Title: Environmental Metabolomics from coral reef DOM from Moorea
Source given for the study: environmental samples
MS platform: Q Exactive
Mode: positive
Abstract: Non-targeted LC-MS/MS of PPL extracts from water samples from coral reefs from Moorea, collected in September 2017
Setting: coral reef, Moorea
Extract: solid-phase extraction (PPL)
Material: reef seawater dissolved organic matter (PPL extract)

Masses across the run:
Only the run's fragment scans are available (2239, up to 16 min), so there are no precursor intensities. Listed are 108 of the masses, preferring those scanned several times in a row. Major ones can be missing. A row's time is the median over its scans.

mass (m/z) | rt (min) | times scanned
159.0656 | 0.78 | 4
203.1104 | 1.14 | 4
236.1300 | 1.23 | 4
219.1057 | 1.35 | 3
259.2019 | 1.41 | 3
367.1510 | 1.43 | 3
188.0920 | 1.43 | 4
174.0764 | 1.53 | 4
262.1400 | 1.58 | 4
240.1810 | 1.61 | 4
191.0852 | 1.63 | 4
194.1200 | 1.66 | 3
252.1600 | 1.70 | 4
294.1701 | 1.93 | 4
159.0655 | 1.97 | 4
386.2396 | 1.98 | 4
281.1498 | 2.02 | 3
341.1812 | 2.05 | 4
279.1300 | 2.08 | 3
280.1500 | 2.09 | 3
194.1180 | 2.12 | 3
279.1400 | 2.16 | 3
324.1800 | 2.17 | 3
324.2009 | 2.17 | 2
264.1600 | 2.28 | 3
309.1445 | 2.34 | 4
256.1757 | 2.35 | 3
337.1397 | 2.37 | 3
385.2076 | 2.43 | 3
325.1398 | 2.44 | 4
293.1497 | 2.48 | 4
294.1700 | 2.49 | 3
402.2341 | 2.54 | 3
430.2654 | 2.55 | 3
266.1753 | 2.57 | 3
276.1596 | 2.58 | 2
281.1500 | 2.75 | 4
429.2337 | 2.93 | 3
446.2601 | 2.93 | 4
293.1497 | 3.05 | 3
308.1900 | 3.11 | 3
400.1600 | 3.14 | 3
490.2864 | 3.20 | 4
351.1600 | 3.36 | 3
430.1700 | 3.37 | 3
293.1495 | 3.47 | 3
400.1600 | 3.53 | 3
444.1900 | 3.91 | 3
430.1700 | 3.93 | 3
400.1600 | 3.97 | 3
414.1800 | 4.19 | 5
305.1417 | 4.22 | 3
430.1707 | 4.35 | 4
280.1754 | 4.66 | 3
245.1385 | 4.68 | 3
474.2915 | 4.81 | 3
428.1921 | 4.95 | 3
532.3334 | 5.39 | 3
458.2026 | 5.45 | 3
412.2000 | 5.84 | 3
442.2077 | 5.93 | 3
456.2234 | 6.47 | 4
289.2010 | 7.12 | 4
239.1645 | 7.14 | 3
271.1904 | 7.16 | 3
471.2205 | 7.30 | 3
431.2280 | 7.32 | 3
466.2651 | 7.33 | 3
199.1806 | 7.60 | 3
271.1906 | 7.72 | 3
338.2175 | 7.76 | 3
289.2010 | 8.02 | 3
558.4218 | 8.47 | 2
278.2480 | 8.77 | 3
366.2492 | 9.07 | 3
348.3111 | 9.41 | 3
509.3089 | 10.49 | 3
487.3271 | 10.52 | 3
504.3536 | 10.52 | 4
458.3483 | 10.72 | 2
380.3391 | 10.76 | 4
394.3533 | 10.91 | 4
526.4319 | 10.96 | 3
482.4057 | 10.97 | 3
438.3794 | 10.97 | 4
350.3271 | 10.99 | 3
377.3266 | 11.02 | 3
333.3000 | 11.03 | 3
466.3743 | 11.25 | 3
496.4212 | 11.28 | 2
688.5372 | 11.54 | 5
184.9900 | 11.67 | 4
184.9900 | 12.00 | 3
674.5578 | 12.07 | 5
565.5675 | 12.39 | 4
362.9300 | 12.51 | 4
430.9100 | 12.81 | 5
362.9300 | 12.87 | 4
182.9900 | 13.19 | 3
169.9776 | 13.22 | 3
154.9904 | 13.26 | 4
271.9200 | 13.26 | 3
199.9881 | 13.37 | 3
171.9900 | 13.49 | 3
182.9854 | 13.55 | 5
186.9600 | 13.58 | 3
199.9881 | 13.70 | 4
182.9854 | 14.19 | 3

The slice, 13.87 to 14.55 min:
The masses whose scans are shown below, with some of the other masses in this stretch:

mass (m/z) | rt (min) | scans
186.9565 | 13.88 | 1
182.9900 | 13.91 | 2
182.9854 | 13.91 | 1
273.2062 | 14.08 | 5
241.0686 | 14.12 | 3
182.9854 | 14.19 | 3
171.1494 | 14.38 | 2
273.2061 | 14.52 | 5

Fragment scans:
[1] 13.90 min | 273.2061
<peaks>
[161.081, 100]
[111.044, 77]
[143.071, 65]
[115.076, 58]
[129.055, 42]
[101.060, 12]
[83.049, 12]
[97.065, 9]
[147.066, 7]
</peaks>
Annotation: C15H29O4+; most likely C15H28O4 as [M+H]+. No structure assigned. Likely class: Fatty Acyls.
Assigned peaks: m/z 161.081 C7H13O4+; m/z 147.066 C6H11O4+; m/z 143.071 C7H11O3+; m/z 129.055 C6H9O3+; m/z 115.076 C6H11O2+; m/z 111.044 C6H7O2+; m/z 101.060 C5H9O2+; m/z 97.065 C6H9O+; m/z 83.049 C5H7O+

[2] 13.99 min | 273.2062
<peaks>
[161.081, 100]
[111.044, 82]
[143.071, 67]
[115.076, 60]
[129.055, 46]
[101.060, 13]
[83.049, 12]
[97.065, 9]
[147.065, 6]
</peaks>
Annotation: C15H29O4+; most likely C15H28O4 as [M+H]+. No structure assigned. Likely class: Fatty Acyls.
Assigned peaks: m/z 161.081 C7H13O4+; m/z 147.065 C6H11O4+; m/z 143.071 C7H11O3+; m/z 129.055 C6H9O3+; m/z 115.076 C6H11O2+; m/z 111.044 C6H7O2+; m/z 101.060 C5H9O2+; m/z 97.065 C6H9O+; m/z 83.049 C5H7O+

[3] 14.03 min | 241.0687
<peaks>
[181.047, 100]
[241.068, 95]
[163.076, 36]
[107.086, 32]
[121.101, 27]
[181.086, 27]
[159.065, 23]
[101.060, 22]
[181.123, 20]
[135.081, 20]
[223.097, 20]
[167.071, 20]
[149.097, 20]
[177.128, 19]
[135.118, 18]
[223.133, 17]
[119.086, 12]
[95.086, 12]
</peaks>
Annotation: C9H14NaO6+; most likely C9H14O6 as [M+Na]+. No structure assigned.
Assigned peaks: m/z 241.068 precursor; m/z 181.047 C7H10NaO4+; m/z 167.071 C9H11O3+; m/z 159.065 C7H11O4+; m/z 101.060 C5H9O2+; m/z 95.086 C7H11+
Chance of each structure for C9H14O6 [M+Na]+: 16% triacetin, CC(=O)OCC(COC(C)=O)OC(C)=O; 84% none of these

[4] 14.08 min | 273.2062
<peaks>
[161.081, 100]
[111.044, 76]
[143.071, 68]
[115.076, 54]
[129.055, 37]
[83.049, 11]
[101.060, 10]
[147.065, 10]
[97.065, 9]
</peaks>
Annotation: C15H29O4+; most likely C15H28O4 as [M+H]+. No structure assigned. Likely class: Fatty Acyls.
Assigned peaks: m/z 161.081 C7H13O4+; m/z 147.065 C6H11O4+; m/z 143.071 C7H11O3+; m/z 129.055 C6H9O3+; m/z 115.076 C6H11O2+; m/z 111.044 C6H7O2+; m/z 101.060 C5H9O2+; m/z 97.065 C6H9O+; m/z 83.049 C5H7O+

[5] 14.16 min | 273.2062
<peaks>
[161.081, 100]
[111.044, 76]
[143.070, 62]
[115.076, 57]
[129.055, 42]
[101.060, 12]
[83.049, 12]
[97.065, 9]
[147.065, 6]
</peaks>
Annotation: C15H29O4+; most likely C15H28O4 as [M+H]+. No structure assigned. Likely class: Fatty Acyls.
Assigned peaks: m/z 161.081 C7H13O4+; m/z 147.065 C6H11O4+; m/z 143.070 C7H11O3+; m/z 129.055 C6H9O3+; m/z 115.076 C6H11O2+; m/z 111.044 C6H7O2+; m/z 101.060 C5H9O2+; m/z 97.065 C6H9O+; m/z 83.049 C5H7O+

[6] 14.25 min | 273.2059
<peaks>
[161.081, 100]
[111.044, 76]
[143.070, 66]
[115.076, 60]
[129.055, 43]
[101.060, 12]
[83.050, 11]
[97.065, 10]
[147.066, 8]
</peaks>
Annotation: C15H29O4+; most likely C15H28O4 as [M+H]+. No structure assigned. Likely class: Fatty Acyls.
Assigned peaks: m/z 161.081 C7H13O4+; m/z 147.066 C6H11O4+; m/z 143.070 C7H11O3+; m/z 129.055 C6H9O3+; m/z 115.076 C6H11O2+; m/z 111.044 C6H7O2+; m/z 101.060 C5H9O2+; m/z 97.065 C6H9O+; m/z 83.050 C5H7O+

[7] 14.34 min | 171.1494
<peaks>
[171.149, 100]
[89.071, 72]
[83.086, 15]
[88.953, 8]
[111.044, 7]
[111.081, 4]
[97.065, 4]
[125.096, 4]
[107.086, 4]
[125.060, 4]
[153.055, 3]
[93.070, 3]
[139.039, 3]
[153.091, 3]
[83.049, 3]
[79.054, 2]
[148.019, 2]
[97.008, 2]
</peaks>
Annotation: C9H19N2O+; most likely C9H18N2O as [M+H]+. No structure assigned.
Assigned peaks: m/z 171.149 precursor; m/z 125.096 C8H13O+; m/z 111.081 C7H11O+; m/z 107.086 C8H11+; m/z 97.065 C6H9O+; m/z 93.070 C7H9+; m/z 89.071 C3H9N2O+; m/z 83.086 C6H11+

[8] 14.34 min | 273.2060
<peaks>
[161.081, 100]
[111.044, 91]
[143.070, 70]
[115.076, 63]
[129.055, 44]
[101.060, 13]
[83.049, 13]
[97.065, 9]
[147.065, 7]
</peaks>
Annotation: C15H29O4+; most likely C15H28O4 as [M+H]+. No structure assigned. Likely class: Fatty Acyls.
Assigned peaks: m/z 161.081 C7H13O4+; m/z 147.065 C6H11O4+; m/z 143.070 C7H11O3+; m/z 129.055 C6H9O3+; m/z 115.076 C6H11O2+; m/z 111.044 C6H7O2+; m/z 101.060 C5H9O2+; m/z 97.065 C6H9O+; m/z 83.049 C5H7O+

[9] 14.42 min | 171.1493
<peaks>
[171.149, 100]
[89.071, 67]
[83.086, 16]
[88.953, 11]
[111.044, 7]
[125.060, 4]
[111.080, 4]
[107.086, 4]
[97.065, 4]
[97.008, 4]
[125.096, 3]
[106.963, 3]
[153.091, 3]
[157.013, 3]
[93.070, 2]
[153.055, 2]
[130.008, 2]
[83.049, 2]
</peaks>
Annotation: C9H19N2O+; most likely C9H18N2O as [M+H]+. No structure assigned.
Assigned peaks: m/z 171.149 precursor; m/z 125.096 C8H13O+; m/z 111.080 C7H11O+; m/z 107.086 C8H11+; m/z 97.065 C6H9O+; m/z 89.071 C3H9N2O+; m/z 83.086 C6H11+

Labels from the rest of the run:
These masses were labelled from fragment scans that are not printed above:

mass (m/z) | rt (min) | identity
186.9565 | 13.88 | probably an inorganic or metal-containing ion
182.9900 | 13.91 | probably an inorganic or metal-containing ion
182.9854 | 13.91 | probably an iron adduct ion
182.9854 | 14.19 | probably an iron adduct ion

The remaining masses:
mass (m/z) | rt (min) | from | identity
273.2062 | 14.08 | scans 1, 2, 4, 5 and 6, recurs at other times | probably C15H28O4 [M+H]+ (perhaps background, or a peak's tail)
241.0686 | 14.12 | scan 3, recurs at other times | probably C9H14O6 [M+Na]+ (perhaps background, or a peak's tail)
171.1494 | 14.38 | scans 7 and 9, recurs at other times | probably C9H18N2O [M+H]+ (perhaps background, or a peak's tail)
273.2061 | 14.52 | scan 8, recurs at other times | probably C15H28O4 [M+H]+ (perhaps background, or a peak's tail)